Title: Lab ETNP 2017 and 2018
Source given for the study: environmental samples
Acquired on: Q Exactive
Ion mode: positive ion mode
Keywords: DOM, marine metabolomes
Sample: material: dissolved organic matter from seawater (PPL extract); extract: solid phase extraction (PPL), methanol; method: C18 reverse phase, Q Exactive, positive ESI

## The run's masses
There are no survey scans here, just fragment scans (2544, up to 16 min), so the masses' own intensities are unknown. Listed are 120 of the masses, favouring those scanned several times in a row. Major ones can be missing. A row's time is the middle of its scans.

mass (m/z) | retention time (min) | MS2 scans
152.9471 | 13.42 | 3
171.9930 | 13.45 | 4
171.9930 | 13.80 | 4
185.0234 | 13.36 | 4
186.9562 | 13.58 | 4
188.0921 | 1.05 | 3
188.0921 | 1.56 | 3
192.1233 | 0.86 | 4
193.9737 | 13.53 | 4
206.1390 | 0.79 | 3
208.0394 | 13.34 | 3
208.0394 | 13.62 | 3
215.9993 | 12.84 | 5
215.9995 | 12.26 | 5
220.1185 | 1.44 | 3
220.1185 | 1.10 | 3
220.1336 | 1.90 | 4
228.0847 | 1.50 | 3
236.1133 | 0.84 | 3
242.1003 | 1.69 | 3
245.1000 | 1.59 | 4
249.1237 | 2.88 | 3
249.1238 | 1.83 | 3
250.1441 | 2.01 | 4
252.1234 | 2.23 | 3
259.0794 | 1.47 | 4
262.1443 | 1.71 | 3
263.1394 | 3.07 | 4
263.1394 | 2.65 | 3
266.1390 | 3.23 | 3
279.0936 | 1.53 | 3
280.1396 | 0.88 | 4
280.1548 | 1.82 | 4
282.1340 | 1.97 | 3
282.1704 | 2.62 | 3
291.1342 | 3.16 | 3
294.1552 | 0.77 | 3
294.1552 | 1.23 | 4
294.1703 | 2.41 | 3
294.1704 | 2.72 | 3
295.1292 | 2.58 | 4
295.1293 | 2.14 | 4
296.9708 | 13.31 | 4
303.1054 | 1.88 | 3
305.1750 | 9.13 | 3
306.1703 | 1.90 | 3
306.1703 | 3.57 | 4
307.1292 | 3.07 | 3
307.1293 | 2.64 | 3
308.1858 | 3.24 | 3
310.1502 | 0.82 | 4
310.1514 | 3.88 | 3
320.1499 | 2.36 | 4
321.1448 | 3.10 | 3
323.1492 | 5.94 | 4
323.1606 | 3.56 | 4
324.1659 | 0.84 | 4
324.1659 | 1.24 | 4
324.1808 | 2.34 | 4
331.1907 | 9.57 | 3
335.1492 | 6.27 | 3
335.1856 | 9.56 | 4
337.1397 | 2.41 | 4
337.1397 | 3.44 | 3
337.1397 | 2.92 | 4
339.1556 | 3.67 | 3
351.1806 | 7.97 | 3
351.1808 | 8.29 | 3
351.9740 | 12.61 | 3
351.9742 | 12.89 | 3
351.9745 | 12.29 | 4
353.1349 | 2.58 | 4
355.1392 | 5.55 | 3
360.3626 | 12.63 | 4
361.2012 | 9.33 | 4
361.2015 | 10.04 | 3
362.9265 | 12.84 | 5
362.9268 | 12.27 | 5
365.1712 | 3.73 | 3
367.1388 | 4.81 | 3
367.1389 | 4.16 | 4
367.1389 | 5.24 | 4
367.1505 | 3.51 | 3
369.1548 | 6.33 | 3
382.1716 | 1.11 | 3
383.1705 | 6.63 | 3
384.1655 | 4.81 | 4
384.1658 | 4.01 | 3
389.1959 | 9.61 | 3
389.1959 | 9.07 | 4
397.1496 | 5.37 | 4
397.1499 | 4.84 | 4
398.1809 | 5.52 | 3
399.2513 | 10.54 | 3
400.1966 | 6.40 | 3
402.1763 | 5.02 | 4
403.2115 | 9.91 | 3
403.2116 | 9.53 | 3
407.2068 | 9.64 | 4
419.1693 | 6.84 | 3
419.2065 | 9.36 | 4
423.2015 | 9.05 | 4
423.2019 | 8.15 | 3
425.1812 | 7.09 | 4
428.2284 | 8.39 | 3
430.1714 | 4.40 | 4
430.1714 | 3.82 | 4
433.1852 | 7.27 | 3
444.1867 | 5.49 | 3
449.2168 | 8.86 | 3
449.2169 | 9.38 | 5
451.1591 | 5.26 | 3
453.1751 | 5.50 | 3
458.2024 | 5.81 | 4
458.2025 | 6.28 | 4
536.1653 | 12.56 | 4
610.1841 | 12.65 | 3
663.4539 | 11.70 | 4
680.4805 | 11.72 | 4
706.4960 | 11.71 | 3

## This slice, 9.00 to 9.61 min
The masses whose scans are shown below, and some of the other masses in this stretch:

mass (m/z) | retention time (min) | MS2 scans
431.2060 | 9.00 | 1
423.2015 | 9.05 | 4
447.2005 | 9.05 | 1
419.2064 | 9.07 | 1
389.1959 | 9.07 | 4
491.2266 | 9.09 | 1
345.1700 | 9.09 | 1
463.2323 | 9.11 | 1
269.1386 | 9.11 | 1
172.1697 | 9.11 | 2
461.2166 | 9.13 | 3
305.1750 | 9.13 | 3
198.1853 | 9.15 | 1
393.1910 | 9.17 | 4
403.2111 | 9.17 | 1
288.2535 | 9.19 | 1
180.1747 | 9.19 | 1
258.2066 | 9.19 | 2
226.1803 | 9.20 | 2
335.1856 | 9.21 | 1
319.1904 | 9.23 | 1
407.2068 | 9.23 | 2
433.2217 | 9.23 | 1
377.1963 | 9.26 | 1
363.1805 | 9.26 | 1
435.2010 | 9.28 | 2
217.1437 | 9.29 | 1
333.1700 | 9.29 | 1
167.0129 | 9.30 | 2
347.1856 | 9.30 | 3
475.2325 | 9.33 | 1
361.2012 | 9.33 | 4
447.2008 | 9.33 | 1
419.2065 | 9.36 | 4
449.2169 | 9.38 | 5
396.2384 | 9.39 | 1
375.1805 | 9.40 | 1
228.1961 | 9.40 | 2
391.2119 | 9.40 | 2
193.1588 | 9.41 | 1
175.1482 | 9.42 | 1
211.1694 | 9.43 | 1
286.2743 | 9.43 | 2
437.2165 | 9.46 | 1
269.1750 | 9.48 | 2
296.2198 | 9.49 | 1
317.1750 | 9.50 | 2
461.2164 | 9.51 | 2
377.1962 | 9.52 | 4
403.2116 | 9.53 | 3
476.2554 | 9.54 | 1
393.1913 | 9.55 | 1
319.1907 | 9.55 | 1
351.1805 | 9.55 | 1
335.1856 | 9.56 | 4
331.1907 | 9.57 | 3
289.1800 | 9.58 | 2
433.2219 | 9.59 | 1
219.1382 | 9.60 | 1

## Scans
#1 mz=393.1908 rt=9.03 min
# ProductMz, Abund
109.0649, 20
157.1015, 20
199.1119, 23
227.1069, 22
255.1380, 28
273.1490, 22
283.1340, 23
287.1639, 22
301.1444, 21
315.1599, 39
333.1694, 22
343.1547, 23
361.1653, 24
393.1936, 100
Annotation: Ion C21H29O7+, likely [M+H]+ of C21H28O7; structure open. (p = 0.87).
Fragment ions:
- m/z 109.0649 C7H9O+
- m/z 157.1015 C12H13+
- m/z 199.1119 C14H15O+
- m/z 227.1069 C15H15O2+
- m/z 255.1380 C17H19O2+
- m/z 273.1490 C17H21O3+
- m/z 283.1340 C18H19O3+
- m/z 287.1639 C18H23O3+
- m/z 301.1444 C18H21O4+ (C3H8O3 lost)
- m/z 315.1599 C19H23O4+ (C2H6O3 lost)
- m/z 333.1694 C19H25O5+ (C2H4O2 lost)
- m/z 343.1547 C20H23O5+
- m/z 361.1653 C20H25O6+ (CH4O lost)
- m/z 393.1936 C21H29O7+ precursor

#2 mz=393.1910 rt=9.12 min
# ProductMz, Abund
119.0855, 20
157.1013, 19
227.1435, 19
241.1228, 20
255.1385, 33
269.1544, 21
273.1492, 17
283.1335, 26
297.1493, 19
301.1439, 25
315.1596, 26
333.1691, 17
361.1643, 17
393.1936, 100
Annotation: Ion C21H29O7+, likely [M+H]+ of C21H28O7; structure open. (p = 0.87).
Fragment ions:
- m/z 119.0855 C9H11+
- m/z 157.1013 C12H13+
- m/z 227.1435 C16H19O+
- m/z 241.1228 C16H17O2+
- m/z 255.1385 C17H19O2+
- m/z 269.1544 C18H21O2+
- m/z 273.1492 C17H21O3+
- m/z 283.1335 C18H19O3+
- m/z 297.1493 C19H21O3+
- m/z 301.1439 C18H21O4+ (C3H8O3 lost)
- m/z 315.1596 C19H23O4+ (C2H6O3 lost)
- m/z 333.1691 C19H25O5+ (C2H4O2 lost)
- m/z 361.1643 C20H25O6+ (CH4O lost)
- m/z 393.1936 C21H29O7+ precursor

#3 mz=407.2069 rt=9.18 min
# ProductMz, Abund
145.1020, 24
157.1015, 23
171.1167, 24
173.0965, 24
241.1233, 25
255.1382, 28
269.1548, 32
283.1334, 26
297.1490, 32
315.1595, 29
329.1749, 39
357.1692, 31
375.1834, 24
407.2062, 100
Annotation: Ion C22H31O7+, likely [M+H]+ of C22H30O7; structure open. (p = 0.86).
Fragment ions:
- m/z 145.1020 C11H13+
- m/z 157.1015 C12H13+
- m/z 171.1167 C13H15+
- m/z 173.0965 C12H13O+
- m/z 241.1233 C16H17O2+
- m/z 255.1382 C17H19O2+
- m/z 269.1548 C18H21O2+
- m/z 297.1490 C19H21O3+
- m/z 315.1595 C19H23O4+ (C3H8O3 lost)
- m/z 329.1749 C20H25O4+ (C2H6O3 lost)
- m/z 357.1692 C21H25O5+
- m/z 407.2062 C22H31O7+ precursor

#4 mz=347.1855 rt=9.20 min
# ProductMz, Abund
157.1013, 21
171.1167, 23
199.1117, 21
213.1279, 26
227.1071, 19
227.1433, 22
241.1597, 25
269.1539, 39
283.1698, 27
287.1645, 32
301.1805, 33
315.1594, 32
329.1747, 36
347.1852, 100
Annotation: Composition C20H27O5+; not identified further. (p = 1.00).
Fragment ions:
- m/z 157.1013 C12H13+
- m/z 171.1167 C13H15+
- m/z 199.1117 C14H15O+
- m/z 213.1279 C15H17O+
- m/z 227.1071 C15H15O2+
- m/z 227.1433 C16H19O+
- m/z 241.1597 C17H21O+
- m/z 269.1539 C18H21O2+ (C2H6O3 lost)
- m/z 283.1698 C19H23O2+ (CH2O2 + H2O lost)
- m/z 287.1645 C18H23O3+ (C2H4O2 lost)
- m/z 301.1805 C19H25O3+ (CH2O2 lost)
- m/z 315.1594 C19H23O4+ (CH4O lost)
- m/z 329.1747 C20H25O4+ (H2O lost)
- m/z 347.1852 C20H27O5+ precursor

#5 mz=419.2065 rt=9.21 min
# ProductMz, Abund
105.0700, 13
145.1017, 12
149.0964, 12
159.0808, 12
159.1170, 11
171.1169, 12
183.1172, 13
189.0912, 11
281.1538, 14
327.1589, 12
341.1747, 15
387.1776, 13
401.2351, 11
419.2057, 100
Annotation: Composition C23H31O7+; not identified further. (p = 0.95).
Fragment ions:
- m/z 105.0700 C8H9+
- m/z 145.1017 C11H13+
- m/z 149.0964 C10H13O+
- m/z 159.0808 C11H11O+
- m/z 159.1170 C12H15+
- m/z 171.1169 C13H15+
- m/z 183.1172 C14H15+
- m/z 189.0912 C12H13O2+
- m/z 281.1538 C19H21O2+
- m/z 327.1589 C20H23O4+ (C3H8O3 lost)
- m/z 341.1747 C21H25O4+ (C2H6O3 lost)
- m/z 419.2057 C23H31O7+ precursor

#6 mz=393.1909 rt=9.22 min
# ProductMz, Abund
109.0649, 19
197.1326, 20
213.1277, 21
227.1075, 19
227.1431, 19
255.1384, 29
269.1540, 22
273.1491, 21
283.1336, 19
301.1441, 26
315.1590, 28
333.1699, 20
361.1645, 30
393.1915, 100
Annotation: Ion C21H29O7+, likely [M+H]+ of C21H28O7; structure open. (p = 0.87).
Fragment ions:
- m/z 109.0649 C7H9O+
- m/z 197.1326 C15H17+
- m/z 213.1277 C15H17O+
- m/z 227.1075 C15H15O2+
- m/z 227.1431 C16H19O+
- m/z 255.1384 C17H19O2+
- m/z 269.1540 C18H21O2+
- m/z 273.1491 C17H21O3+
- m/z 283.1336 C18H19O3+
- m/z 301.1441 C18H21O4+ (C3H8O3 lost)
- m/z 315.1590 C19H23O4+ (C2H6O3 lost)
- m/z 333.1699 C19H25O5+ (C2H4O2 lost)
- m/z 361.1645 C20H25O6+ (CH4O lost)
- m/z 393.1915 C21H29O7+ precursor

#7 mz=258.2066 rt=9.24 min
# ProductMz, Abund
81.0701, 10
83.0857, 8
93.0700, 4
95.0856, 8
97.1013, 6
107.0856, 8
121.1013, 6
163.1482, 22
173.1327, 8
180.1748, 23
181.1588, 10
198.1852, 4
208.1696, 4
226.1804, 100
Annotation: Ion C14H28NO3+, likely [M+H]+ of C14H27NO3; structure open. (p = 0.99). Likely class: Fatty Acyls.
Fragment ions:
- m/z 81.0701 C6H9+
- m/z 83.0857 C6H11+
- m/z 95.0856 C7H11+
- m/z 97.1013 C7H13+
- m/z 107.0856 C8H11+
- m/z 121.1013 C9H13+
- m/z 163.1482 C12H19+
- m/z 173.1327 C13H17+
- m/z 180.1748 C12H22N+ (C2H6O3 lost)
- m/z 181.1588 C12H21O+ (C2H7NO2 lost)
- m/z 208.1696 C13H22NO+
- m/z 226.1804 C13H24NO2+ (CH4O lost)
Possible structures for C14H27NO3 [M+H]+ (probability):
- COC(=O)CCCCCCCCCCCC(N)=O (in silico): 0.09
- 14-amino-14-oxotetradecanoic acid, NC(=O)CCCCCCCCCCCCC(=O)O (in silico): 0.03
- not listed: 0.88

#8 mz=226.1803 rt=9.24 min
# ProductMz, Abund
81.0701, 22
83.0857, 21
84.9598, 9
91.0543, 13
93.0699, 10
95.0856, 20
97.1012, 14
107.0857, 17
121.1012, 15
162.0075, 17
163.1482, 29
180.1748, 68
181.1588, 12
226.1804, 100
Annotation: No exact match. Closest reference: Brassylic acid, O=C(O)CCCCCCCCCCCC(=O)O ([M+H-H2O]+ 227.1642), shifted by -0.9840 (+HN -O). That gives C13H24NO2+. The formula is firmer than the structure.
Fragment ions:
- m/z 81.0701 C6H9+
- m/z 83.0857 C6H11+
- m/z 91.0543 C7H7+
- m/z 93.0699 C7H9+
- m/z 95.0856 C7H11+
- m/z 97.1012 C7H13+
- m/z 107.0857 C8H11+
- m/z 121.1012 C9H13+
- m/z 163.1482 C12H19+ (CH5NO2 lost)
- m/z 180.1748 C12H22N+ (CH2O2 lost)
- m/z 181.1588 C12H21O+ (CH3NO lost)
- m/z 226.1804 C13H24NO2+ precursor

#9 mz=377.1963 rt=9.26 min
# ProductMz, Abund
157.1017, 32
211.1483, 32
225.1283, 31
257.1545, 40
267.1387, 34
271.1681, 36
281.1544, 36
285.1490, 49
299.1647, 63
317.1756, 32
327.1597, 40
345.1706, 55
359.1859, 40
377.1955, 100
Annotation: Ion C21H29O6+, likely [M+H]+ of C21H28O6; structure open. (p = 0.86).
Fragment ions:
- m/z 157.1017 C12H13+
- m/z 211.1483 C16H19+
- m/z 225.1283 C16H17O+
- m/z 257.1545 C17H21O2+
- m/z 267.1387 C18H19O2+
- m/z 281.1544 C19H21O2+
- m/z 285.1490 C18H21O3+ (C3H8O3 lost)
- m/z 299.1647 C19H23O3+ (C2H6O3 lost)
- m/z 317.1756 C19H25O4+ (C2H4O2 lost)
- m/z 327.1597 C20H23O4+
- m/z 345.1706 C20H25O5+ (CH4O lost)
- m/z 359.1859 C21H27O5+ (H2O lost)
- m/z 377.1955 C21H29O6+ precursor

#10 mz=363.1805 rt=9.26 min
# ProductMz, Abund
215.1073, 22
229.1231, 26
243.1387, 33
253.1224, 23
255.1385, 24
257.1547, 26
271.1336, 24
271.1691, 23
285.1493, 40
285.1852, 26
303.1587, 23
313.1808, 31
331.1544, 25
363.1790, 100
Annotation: Ion C20H27O6+, likely [M+H]+ of C20H26O6; structure open. (p = 0.86).
Fragment ions:
- m/z 215.1073 C14H15O2+
- m/z 229.1231 C15H17O2+
- m/z 243.1387 C16H19O2+
- m/z 253.1224 C17H17O2+
- m/z 255.1385 C17H19O2+
- m/z 257.1547 C17H21O2+
- m/z 271.1336 C17H19O3+ (C3H8O3 lost)
- m/z 271.1691 C18H23O2+ (C2H4O4 lost)
- m/z 285.1493 C18H21O3+ (C2H6O3 lost)
- m/z 285.1852 C19H25O2+ (CH2O4 lost)
- m/z 303.1587 C18H23O4+ (C2H4O2 lost)
- m/z 331.1544 C19H23O5+ (CH4O lost)
- m/z 363.1790 C20H27O6+ precursor

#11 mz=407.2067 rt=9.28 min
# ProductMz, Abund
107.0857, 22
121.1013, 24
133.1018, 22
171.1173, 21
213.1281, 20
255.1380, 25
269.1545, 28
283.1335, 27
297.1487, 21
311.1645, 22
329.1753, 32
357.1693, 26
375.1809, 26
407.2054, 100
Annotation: Ion C22H31O7+, likely [M+H]+ of C22H30O7; structure open. (p = 0.89).
Fragment ions:
- m/z 107.0857 C8H11+
- m/z 121.1013 C9H13+
- m/z 133.1018 C10H13+
- m/z 171.1173 C13H15+
- m/z 213.1281 C15H17O+
- m/z 255.1380 C17H19O2+
- m/z 269.1545 C18H21O2+
- m/z 297.1487 C19H21O3+
- m/z 311.1645 C20H23O3+
- m/z 329.1753 C20H25O4+ (C2H6O3 lost)
- m/z 357.1693 C21H25O5+
- m/z 375.1809 C21H27O6+ (CH4O lost)
- m/z 407.2054 C22H31O7+ precursor

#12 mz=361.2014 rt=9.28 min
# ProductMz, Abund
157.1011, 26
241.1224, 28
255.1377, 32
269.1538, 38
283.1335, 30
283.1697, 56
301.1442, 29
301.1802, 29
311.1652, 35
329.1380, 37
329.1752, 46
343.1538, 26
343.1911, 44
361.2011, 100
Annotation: Composition C21H29O5+; not identified further. (p = 1.00).
Fragment ions:
- m/z 157.1011 C12H13+
- m/z 241.1224 C16H17O2+
- m/z 255.1377 C17H19O2+
- m/z 269.1538 C18H21O2+ (C3H8O3 lost)
- m/z 283.1335 C18H19O3+
- m/z 283.1697 C19H23O2+ (C2H6O3 lost)
- m/z 301.1442 C18H21O4+ (C3H8O lost)
- m/z 301.1802 C19H25O3+ (C2H4O2 lost)
- m/z 311.1652 C20H23O3+
- m/z 329.1752 C20H25O4+ (CH4O lost)
- m/z 343.1911 C21H27O4+ (H2O lost)
- m/z 361.2011 C21H29O5+ precursor

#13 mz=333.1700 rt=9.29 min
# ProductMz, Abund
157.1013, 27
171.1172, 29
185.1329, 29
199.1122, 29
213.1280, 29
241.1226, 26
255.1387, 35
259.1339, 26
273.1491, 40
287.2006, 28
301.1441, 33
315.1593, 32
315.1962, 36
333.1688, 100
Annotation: Composition C19H25O5+; not identified further. (p = 1.00).
Fragment ions:
- m/z 157.1013 C12H13+
- m/z 171.1172 C13H15+
- m/z 185.1329 C14H17+
- m/z 199.1122 C14H15O+
- m/z 213.1280 C15H17O+
- m/z 241.1226 C16H17O2+ (C3H8O3 lost)
- m/z 255.1387 C17H19O2+ (C2H6O3 lost)
- m/z 259.1339 C16H19O3+ (C3H6O2 lost)
- m/z 273.1491 C17H21O3+ (C2H4O2 lost)
- m/z 301.1441 C18H21O4+ (CH4O lost)
- m/z 315.1593 C19H23O4+ (H2O lost)
- m/z 333.1688 C19H25O5+ precursor

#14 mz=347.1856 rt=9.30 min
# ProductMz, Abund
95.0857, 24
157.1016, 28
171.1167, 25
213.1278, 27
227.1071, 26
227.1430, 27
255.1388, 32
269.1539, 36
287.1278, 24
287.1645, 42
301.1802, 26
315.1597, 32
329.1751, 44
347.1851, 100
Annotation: Composition C20H27O5+; not identified further. (p = 1.00).
Fragment ions:
- m/z 95.0857 C7H11+
- m/z 157.1016 C12H13+
- m/z 171.1167 C13H15+
- m/z 213.1278 C15H17O+
- m/z 227.1071 C15H15O2+
- m/z 227.1430 C16H19O+
- m/z 255.1388 C17H19O2+ (C3H8O3 lost)
- m/z 269.1539 C18H21O2+ (C2H6O3 lost)
- m/z 287.1278 C17H19O4+ (C3H8O lost)
- m/z 287.1645 C18H23O3+ (C2H4O2 lost)
- m/z 301.1802 C19H25O3+ (CH2O2 lost)
- m/z 315.1597 C19H23O4+ (CH4O lost)
- m/z 329.1751 C20H25O4+ (H2O lost)
- m/z 347.1851 C20H27O5+ precursor

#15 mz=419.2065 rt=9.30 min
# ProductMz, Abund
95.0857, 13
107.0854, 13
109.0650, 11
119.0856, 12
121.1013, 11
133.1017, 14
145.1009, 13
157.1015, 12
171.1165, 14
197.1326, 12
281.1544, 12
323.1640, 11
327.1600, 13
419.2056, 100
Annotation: Composition C23H31O7+; not identified further. (p = 1.00).
Fragment ions:
- m/z 95.0857 C7H11+
- m/z 107.0854 C8H11+
- m/z 109.0650 C7H9O+
- m/z 119.0856 C9H11+
- m/z 121.1013 C9H13+
- m/z 133.1017 C10H13+
- m/z 145.1009 C11H13+
- m/z 157.1015 C12H13+
- m/z 171.1165 C13H15+
- m/z 197.1326 C15H17+
- m/z 281.1544 C19H21O2+
- m/z 323.1640 C21H23O3+
- m/z 327.1600 C20H23O4+ (C3H8O3 lost)
- m/z 419.2056 C23H31O7+ precursor

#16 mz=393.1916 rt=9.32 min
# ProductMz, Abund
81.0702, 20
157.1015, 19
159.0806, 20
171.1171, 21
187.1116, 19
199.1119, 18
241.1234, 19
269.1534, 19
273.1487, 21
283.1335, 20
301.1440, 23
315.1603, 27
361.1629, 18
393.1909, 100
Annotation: Composition C21H29O7+; not identified further. (p = 0.91).
Fragment ions:
- m/z 81.0702 C6H9+
- m/z 157.1015 C12H13+
- m/z 159.0806 C11H11O+
- m/z 171.1171 C13H15+
- m/z 187.1116 C13H15O+
- m/z 199.1119 C14H15O+
- m/z 241.1234 C16H17O2+
- m/z 269.1534 C18H21O2+
- m/z 273.1487 C17H21O3+
- m/z 283.1335 C18H19O3+
- m/z 301.1440 C18H21O4+ (C3H8O3 lost)
- m/z 315.1603 C19H23O4+ (C2H6O3 lost)
- m/z 393.1909 C21H29O7+ precursor

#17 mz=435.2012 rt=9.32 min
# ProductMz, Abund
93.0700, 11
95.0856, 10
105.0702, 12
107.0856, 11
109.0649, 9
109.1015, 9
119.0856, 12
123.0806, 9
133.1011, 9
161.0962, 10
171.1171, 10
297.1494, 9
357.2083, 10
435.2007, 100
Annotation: Tentative composition C23H31O8+. (p = 0.57).
Fragment ions:
- m/z 93.0700 C7H9+
- m/z 95.0856 C7H11+
- m/z 105.0702 C8H9+
- m/z 107.0856 C8H11+
- m/z 109.0649 C7H9O+
- m/z 109.1015 C8H13+
- m/z 119.0856 C9H11+
- m/z 123.0806 C8H11O+
- m/z 133.1011 C10H13+
- m/z 161.0962 C11H13O+
- m/z 171.1171 C13H15+
- m/z 297.1494 C19H21O3+
- m/z 435.2007 C23H31O8+ precursor

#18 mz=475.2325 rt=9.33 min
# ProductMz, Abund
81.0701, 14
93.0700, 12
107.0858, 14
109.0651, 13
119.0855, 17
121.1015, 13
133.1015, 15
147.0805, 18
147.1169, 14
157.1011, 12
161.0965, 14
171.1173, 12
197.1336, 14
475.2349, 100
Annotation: Composition C26H35O8+; not identified further. (p = 0.93).
Fragment ions:
- m/z 81.0701 C6H9+
- m/z 93.0700 C7H9+
- m/z 107.0858 C8H11+
- m/z 109.0651 C7H9O+
- m/z 119.0855 C9H11+
- m/z 121.1015 C9H13+
- m/z 133.1015 C10H13+
- m/z 147.0805 C10H11O+
- m/z 147.1169 C11H15+
- m/z 157.1011 C12H13+
- m/z 161.0965 C11H13O+
- m/z 171.1173 C13H15+
- m/z 197.1336 C15H17+
- m/z 475.2349 C26H35O8+ precursor
Possible structures for C26H34O8 [M+H]+ (probability):
- COC(=O)C1(C)OC(=O)C2C(C)(C1=O)C(C)=CC1C3(C)CCC(=O)C(C)(C)C3C(=O)C(O)C21C: 0.11
- Picrasin A, COC1=CC(C)C2CC3OC(=O)CC4C(C)(C(=O)C5COC(=O)C5)CC(O)C(C2(C)C1=O)C34C: 0.04
- not listed: 0.85

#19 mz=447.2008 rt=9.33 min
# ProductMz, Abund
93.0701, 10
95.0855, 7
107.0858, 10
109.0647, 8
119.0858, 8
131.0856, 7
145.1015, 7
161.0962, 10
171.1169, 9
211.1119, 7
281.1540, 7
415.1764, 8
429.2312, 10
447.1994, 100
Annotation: Tentative composition C24H31O8+. This scan alone may not settle the call. (p = 0.68).
Fragment ions:
- m/z 93.0701 C7H9+
- m/z 95.0855 C7H11+
- m/z 107.0858 C8H11+
- m/z 109.0647 C7H9O+
- m/z 119.0858 C9H11+
- m/z 131.0856 C10H11+
- m/z 145.1015 C11H13+
- m/z 161.0962 C11H13O+
- m/z 171.1169 C13H15+
- m/z 211.1119 C15H15O+
- m/z 281.1540 C19H21O2+
- m/z 415.1764 C23H27O7+ (CH4O lost)
- m/z 447.1994 C24H31O8+ precursor

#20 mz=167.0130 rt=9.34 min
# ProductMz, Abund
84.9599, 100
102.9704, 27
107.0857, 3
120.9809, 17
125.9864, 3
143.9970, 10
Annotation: Likely inorganic or metal-containing ion. (p = 0.80)

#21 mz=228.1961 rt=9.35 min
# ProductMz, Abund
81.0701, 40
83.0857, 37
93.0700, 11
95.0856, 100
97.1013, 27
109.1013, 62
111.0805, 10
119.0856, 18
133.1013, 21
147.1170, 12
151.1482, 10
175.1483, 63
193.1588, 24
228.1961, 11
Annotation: Composition C13H26NO2+; not identified further. (p = 1.00).
Fragment ions:
- m/z 81.0701 C6H9+
- m/z 83.0857 C6H11+
- m/z 93.0700 C7H9+
- m/z 95.0856 C7H11+
- m/z 97.1013 C7H13+
- m/z 109.1013 C8H13+
- m/z 111.0805 C7H11O+
- m/z 119.0856 C9H11+
- m/z 133.1013 C10H13+
- m/z 147.1170 C11H15+
- m/z 151.1482 C11H19+ (C2H7NO2 lost)
- m/z 175.1483 C13H19+ (2 H2O + NH3 lost)
- m/z 193.1588 C13H21O+ (H2O + NH3 lost)
- m/z 228.1961 C13H26NO2+ precursor

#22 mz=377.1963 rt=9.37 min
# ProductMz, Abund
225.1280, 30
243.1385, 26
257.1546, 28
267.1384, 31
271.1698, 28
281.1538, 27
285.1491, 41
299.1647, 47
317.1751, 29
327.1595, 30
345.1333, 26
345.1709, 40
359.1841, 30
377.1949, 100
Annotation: Composition C21H29O6+; not identified further. (p = 1.00).
Fragment ions:
- m/z 225.1280 C16H17O+
- m/z 243.1385 C16H19O2+
- m/z 257.1546 C17H21O2+
- m/z 267.1384 C18H19O2+
- m/z 271.1698 C18H23O2+
- m/z 281.1538 C19H21O2+
- m/z 285.1491 C18H21O3+ (C3H8O3 lost)
- m/z 299.1647 C19H23O3+ (C2H6O3 lost)
- m/z 317.1751 C19H25O4+ (C2H4O2 lost)
- m/z 327.1595 C20H23O4+
- m/z 345.1709 C20H25O5+ (CH4O lost)
- m/z 377.1949 C21H29O6+ precursor

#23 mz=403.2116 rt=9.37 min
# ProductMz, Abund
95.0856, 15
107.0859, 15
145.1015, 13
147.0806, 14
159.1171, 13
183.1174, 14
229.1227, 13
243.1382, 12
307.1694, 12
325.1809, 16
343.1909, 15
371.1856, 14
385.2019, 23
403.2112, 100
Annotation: Composition C23H31O6+; not identified further. (p = 0.99).
Fragment ions:
- m/z 95.0856 C7H11+
- m/z 107.0859 C8H11+
- m/z 145.1015 C11H13+
- m/z 147.0806 C10H11O+
- m/z 159.1171 C12H15+
- m/z 183.1174 C14H15+
- m/z 229.1227 C15H17O2+
- m/z 243.1382 C16H19O2+
- m/z 307.1694 C21H23O2+
- m/z 325.1809 C21H25O3+ (C2H6O3 lost)
- m/z 343.1909 C21H27O4+ (C2H4O2 lost)
- m/z 371.1856 C22H27O5+ (CH4O lost)
- m/z 385.2019 C23H29O5+ (H2O lost)
- m/z 403.2112 C23H31O6+ precursor

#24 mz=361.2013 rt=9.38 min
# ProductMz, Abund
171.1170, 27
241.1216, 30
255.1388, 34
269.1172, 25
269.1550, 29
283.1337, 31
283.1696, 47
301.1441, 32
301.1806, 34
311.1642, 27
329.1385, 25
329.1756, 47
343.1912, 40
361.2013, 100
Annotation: Composition C21H29O5+; not identified further. (p = 0.99).
Fragment ions:
- m/z 171.1170 C13H15+
- m/z 255.1388 C17H19O2+
- m/z 269.1550 C18H21O2+ (C3H8O3 lost)
- m/z 283.1337 C18H19O3+
- m/z 283.1696 C19H23O2+ (C2H6O3 lost)
- m/z 301.1441 C18H21O4+ (C3H8O lost)
- m/z 301.1806 C19H25O3+ (C2H4O2 lost)
- m/z 311.1642 C20H23O3+
- m/z 329.1756 C20H25O4+ (CH4O lost)
- m/z 343.1912 C21H27O4+ (H2O lost)
- m/z 361.2013 C21H29O5+ precursor

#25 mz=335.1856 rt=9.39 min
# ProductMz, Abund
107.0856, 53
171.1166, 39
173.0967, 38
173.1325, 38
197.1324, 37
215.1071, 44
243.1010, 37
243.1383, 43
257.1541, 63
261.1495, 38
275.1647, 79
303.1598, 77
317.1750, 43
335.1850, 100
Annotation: Composition C19H27O5+; not identified further. (p = 1.00).
Fragment ions:
- m/z 107.0856 C8H11+
- m/z 171.1166 C13H15+
- m/z 173.0967 C12H13O+
- m/z 173.1325 C13H17+
- m/z 197.1324 C15H17+
- m/z 215.1071 C14H15O2+
- m/z 243.1383 C16H19O2+ (C3H8O3 lost)
- m/z 257.1541 C17H21O2+ (C2H6O3 lost)
- m/z 261.1495 C16H21O3+ (C3H6O2 lost)
- m/z 275.1647 C17H23O3+ (C2H4O2 lost)
- m/z 303.1598 C18H23O4+ (CH4O lost)
- m/z 317.1750 C19H25O4+ (H2O lost)
- m/z 335.1850 C19H27O5+ precursor

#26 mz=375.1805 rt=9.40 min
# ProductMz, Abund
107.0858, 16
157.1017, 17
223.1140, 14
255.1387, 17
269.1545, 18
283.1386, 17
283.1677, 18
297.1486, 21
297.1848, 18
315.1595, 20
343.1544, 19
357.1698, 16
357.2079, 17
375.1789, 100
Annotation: Composition C21H27O6+; not identified further. (p = 1.00).
Fragment ions:
- m/z 107.0858 C8H11+
- m/z 157.1017 C12H13+
- m/z 255.1387 C17H19O2+
- m/z 269.1545 C18H21O2+
- m/z 297.1486 C19H21O3+ (C2H6O3 lost)
- m/z 297.1848 C20H25O2+ (CH2O4 lost)
- m/z 315.1595 C19H23O4+ (C2H4O2 lost)
- m/z 343.1544 C20H23O5+ (CH4O lost)
- m/z 357.1698 C21H25O5+ (H2O lost)
- m/z 375.1789 C21H27O6+ precursor

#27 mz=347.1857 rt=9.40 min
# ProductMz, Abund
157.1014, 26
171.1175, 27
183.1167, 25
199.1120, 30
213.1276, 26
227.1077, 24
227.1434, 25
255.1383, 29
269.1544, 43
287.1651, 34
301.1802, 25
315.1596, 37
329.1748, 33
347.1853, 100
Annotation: Composition C20H27O5+; not identified further. (p = 1.00).
Fragment ions:
- m/z 157.1014 C12H13+
- m/z 171.1175 C13H15+
- m/z 183.1167 C14H15+
- m/z 199.1120 C14H15O+
- m/z 213.1276 C15H17O+
- m/z 227.1077 C15H15O2+
- m/z 227.1434 C16H19O+
- m/z 255.1383 C17H19O2+ (C3H8O3 lost)
- m/z 269.1544 C18H21O2+ (C2H6O3 lost)
- m/z 287.1651 C18H23O3+ (C2H4O2 lost)
- m/z 301.1802 C19H25O3+ (CH2O2 lost)
- m/z 315.1596 C19H23O4+ (CH4O lost)
- m/z 329.1748 C20H25O4+ (H2O lost)
- m/z 347.1853 C20H27O5+ precursor

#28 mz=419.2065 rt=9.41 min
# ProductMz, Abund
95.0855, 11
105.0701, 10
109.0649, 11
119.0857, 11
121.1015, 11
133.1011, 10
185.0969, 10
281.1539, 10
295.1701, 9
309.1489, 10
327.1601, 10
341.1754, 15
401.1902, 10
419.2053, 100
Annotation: Ion C23H31O7+, likely [M+H]+ of C23H30O7; structure open. (p = 0.71).
Fragment ions:
- m/z 95.0855 C7H11+
- m/z 105.0701 C8H9+
- m/z 109.0649 C7H9O+
- m/z 119.0857 C9H11+
- m/z 121.1015 C9H13+
- m/z 133.1011 C10H13+
- m/z 185.0969 C13H13O+
- m/z 281.1539 C19H21O2+
- m/z 295.1701 C20H23O2+
- m/z 309.1489 C20H21O3+
- m/z 327.1601 C20H23O4+ (C3H8O3 lost)
- m/z 341.1754 C21H25O4+ (C2H6O3 lost)
- m/z 419.2053 C23H31O7+ precursor

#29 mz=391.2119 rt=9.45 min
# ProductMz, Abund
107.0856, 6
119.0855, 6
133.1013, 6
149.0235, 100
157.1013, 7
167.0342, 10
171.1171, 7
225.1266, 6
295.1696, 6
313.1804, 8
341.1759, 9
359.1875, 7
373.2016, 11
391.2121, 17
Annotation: Composition C22H31O6+; not identified further. (p = 0.99).
Fragment ions:
- m/z 107.0856 C8H11+
- m/z 119.0855 C9H11+
- m/z 133.1013 C10H13+
- m/z 149.0235 C8H5O3+
- m/z 157.1013 C12H13+
- m/z 167.0342 C8H7O4+
- m/z 171.1171 C13H15+
- m/z 295.1696 C20H23O2+
- m/z 313.1804 C20H25O3+ (C2H6O3 lost)
- m/z 341.1759 C21H25O4+
- m/z 373.2016 C22H29O5+ (H2O lost)
- m/z 391.2121 C22H31O6+ precursor

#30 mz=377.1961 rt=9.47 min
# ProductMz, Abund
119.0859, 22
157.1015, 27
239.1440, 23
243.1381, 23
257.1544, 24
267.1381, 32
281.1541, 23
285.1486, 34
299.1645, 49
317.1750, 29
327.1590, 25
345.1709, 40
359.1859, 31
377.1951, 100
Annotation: Composition C21H29O6+; not identified further. (p = 1.00).
Fragment ions:
- m/z 119.0859 C9H11+
- m/z 157.1015 C12H13+
- m/z 239.1440 C17H19O+
- m/z 243.1381 C16H19O2+
- m/z 257.1544 C17H21O2+
- m/z 267.1381 C18H19O2+
- m/z 281.1541 C19H21O2+
- m/z 285.1486 C18H21O3+ (C3H8O3 lost)
- m/z 299.1645 C19H23O3+ (C2H6O3 lost)
- m/z 317.1750 C19H25O4+ (C2H4O2 lost)
- m/z 327.1590 C20H23O4+
- m/z 345.1709 C20H25O5+ (CH4O lost)
- m/z 359.1859 C21H27O5+ (H2O lost)
- m/z 377.1951 C21H29O6+ precursor

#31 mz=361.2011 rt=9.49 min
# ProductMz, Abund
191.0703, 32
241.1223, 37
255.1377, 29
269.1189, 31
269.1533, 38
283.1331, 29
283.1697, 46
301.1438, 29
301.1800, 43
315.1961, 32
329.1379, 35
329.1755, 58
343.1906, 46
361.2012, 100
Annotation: Composition C21H29O5+; not identified further. (p = 1.00).
Fragment ions:
- m/z 191.0703 C11H11O3+
- m/z 241.1223 C16H17O2+
- m/z 255.1377 C17H19O2+
- m/z 269.1533 C18H21O2+ (C3H8O3 lost)
- m/z 283.1331 C18H19O3+
- m/z 283.1697 C19H23O2+ (C2H6O3 lost)
- m/z 301.1438 C18H21O4+ (C3H8O lost)
- m/z 301.1800 C19H25O3+ (C2H4O2 lost)
- m/z 315.1961 C20H27O3+ (CH2O2 lost)
- m/z 329.1755 C20H25O4+ (CH4O lost)
- m/z 343.1906 C21H27O4+ (H2O lost)
- m/z 361.2012 C21H29O5+ precursor

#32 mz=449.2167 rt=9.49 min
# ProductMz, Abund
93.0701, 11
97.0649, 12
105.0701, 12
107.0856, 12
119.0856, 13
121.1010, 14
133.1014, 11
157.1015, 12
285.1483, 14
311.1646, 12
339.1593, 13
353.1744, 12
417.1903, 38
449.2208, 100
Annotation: Candidate ion formulas, none certain: C24H33O8+ 0.75. If right, neutral C24H32O8, [M+H]+. Under C24H33O8+: fragment formulas: 417.1903 C23H29O7+, 353.1744 C22H25O4+, 339.1593 C21H23O4+, 311.1646 C20H23O3+, 285.1483 C18H21O3+, 157.1015 C12H13+, 133.1014 C10H13+, 121.1010 C9H13+, 119.0856 C9H11+, 107.0856 C8H11+, 105.0701 C8H9+, 97.0649 C6H9O+, 93.0701 C7H9+. Mass differences fit CH4O to 417.1903.

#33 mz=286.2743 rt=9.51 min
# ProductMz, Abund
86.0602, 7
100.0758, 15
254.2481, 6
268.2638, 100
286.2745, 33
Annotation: Ion C17H36NO2+, likely [M+H]+ of C17H35NO2; structure open. (p = 0.89).
Fragment ions:
- m/z 86.0602 C4H8NO+
- m/z 100.0758 C5H10NO+
- m/z 254.2481 C16H32NO+ (CH4O lost)
- m/z 268.2638 C17H34NO+ (H2O lost)
- m/z 286.2745 C17H36NO2+ precursor

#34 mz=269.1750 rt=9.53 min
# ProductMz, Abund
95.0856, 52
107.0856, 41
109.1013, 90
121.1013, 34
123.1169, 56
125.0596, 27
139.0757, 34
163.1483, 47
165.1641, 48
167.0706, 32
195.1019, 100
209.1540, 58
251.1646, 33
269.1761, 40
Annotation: Composition C15H25O4+; not identified further. (p = 1.00).
Fragment ions:
- m/z 95.0856 C7H11+
- m/z 107.0856 C8H11+
- m/z 109.1013 C8H13+
- m/z 121.1013 C9H13+
- m/z 123.1169 C9H15+
- m/z 125.0596 C7H9O2+
- m/z 139.0757 C8H11O2+
- m/z 163.1483 C12H19+
- m/z 165.1641 C12H21+
- m/z 167.0706 C9H11O3+
- m/z 195.1019 C11H15O3+ (C4H10O lost)
- m/z 209.1540 C13H21O2+ (C2H4O2 lost)
- m/z 251.1646 C15H23O3+ (H2O lost)
- m/z 269.1761 C15H25O4+ precursor

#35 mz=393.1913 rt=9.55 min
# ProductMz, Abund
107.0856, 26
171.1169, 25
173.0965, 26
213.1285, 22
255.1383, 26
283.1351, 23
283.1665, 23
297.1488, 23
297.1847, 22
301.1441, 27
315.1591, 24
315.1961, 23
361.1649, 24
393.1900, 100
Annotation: Ion C21H29O7+, likely [M+H]+ of C21H28O7; structure open. (p = 0.75).
Fragment ions:
- m/z 107.0856 C8H11+
- m/z 171.1169 C13H15+
- m/z 173.0965 C12H13O+
- m/z 213.1285 C15H17O+
- m/z 255.1383 C17H19O2+
- m/z 297.1488 C19H21O3+
- m/z 297.1847 C20H25O2+ (CH4O5 lost)
- m/z 301.1441 C18H21O4+ (C3H8O3 lost)
- m/z 315.1591 C19H23O4+ (C2H6O3 lost)
- m/z 315.1961 C20H27O3+ (CH2O4 lost)
- m/z 361.1649 C20H25O6+ (CH4O lost)
- m/z 393.1900 C21H29O7+ precursor

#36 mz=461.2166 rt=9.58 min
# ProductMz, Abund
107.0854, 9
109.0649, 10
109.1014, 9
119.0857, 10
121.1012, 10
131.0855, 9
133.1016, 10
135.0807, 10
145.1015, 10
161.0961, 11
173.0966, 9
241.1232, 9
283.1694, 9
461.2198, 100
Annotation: Tentative composition C25H33O8+. (p = 0.90).
Fragment ions:
- m/z 107.0854 C8H11+
- m/z 109.0649 C7H9O+
- m/z 109.1014 C8H13+
- m/z 119.0857 C9H11+
- m/z 121.1012 C9H13+
- m/z 131.0855 C10H11+
- m/z 133.1016 C10H13+
- m/z 135.0807 C9H11O+
- m/z 145.1015 C11H13+
- m/z 161.0961 C11H13O+
- m/z 173.0966 C12H13O+
- m/z 241.1232 C16H17O2+
- m/z 283.1694 C19H23O2+
- m/z 461.2198 C25H33O8+ precursor

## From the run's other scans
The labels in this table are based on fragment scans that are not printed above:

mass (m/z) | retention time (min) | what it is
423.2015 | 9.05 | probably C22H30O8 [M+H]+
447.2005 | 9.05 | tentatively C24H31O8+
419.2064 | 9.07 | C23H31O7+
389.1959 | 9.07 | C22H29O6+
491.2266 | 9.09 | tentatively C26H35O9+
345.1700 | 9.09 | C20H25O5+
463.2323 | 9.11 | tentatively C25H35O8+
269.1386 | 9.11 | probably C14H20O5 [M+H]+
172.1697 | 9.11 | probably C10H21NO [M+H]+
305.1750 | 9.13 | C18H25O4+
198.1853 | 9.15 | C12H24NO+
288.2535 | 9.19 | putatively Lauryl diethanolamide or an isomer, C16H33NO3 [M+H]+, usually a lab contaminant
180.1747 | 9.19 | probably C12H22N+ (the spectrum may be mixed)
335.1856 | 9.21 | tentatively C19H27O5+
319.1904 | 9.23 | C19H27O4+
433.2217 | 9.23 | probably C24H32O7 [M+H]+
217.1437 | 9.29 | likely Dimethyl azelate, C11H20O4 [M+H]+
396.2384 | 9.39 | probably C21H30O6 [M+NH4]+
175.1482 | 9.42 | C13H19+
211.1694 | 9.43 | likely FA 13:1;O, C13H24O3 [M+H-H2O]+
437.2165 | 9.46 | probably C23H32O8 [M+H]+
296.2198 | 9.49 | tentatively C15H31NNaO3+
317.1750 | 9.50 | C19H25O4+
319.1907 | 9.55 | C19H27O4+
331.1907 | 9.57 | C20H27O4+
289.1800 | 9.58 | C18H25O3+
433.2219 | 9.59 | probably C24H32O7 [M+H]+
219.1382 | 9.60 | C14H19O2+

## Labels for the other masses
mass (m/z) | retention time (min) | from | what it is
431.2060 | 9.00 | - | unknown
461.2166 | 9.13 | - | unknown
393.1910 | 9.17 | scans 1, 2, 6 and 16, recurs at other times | probably C21H28O7 [M+H]+ (perhaps background, or a peak's tail)
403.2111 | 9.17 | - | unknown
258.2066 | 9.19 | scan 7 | probably C14H27NO3 [M+H]+
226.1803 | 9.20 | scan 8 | C13H24NO2+
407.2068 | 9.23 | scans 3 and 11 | probably C22H30O7 [M+H]+
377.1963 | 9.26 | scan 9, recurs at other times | probably C21H28O6 [M+H]+ (perhaps background, or a peak's tail)
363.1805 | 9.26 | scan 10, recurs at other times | probably C20H26O6 [M+H]+ (perhaps background, or a peak's tail)
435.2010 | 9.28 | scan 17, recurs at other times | tentatively C23H31O8+ (perhaps background, or a peak's tail)
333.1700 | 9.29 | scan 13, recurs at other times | C19H25O5+ (perhaps background, or a peak's tail)
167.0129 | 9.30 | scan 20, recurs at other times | probably an inorganic or metal-containing ion (perhaps background, or a peak's tail)
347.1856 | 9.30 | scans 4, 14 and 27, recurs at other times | C20H27O5+ (perhaps background, or a peak's tail)
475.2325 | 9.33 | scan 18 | C26H35O8+
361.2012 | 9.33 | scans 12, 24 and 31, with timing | probably [M+H-H2O]+ of the molecule that gives 396.2384 (C21H30O6)
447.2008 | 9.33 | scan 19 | tentatively C24H31O8+
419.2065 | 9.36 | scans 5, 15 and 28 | probably C23H30O7 [M+H]+
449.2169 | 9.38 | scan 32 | unknown
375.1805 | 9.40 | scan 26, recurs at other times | C21H27O6+ (perhaps background, or a peak's tail)
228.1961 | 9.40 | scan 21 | C13H26NO2+
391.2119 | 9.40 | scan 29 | C22H31O6+
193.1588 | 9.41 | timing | probably [M+H-2H2O]+ of the molecule that gives 211.1694 (likely FA 13:1;O)
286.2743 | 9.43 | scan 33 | probably C17H35NO2 [M+H]+
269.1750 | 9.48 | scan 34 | C15H25O4+
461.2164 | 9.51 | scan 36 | tentatively C25H33O8+
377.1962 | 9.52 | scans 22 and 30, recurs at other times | C21H29O6+ (perhaps background, or a peak's tail)
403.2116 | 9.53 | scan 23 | C23H31O6+
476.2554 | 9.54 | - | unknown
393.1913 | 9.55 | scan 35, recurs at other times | probably C21H28O7 [M+H]+ (perhaps background, or a peak's tail)
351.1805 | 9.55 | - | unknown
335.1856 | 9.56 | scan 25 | C19H27O5+

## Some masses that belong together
- At 9.39 min, 2 masses probably come from one molecule, C21H30O6: 396.2384 [M+NH4]+ and 361.2012 [M+H-H2O]+.
- At 9.43 min, 2 masses probably come from one molecule, likely FA 13:1;O (C13H24O3): 211.1694 [M+H-H2O]+ and 193.1588 [M+H-2H2O]+.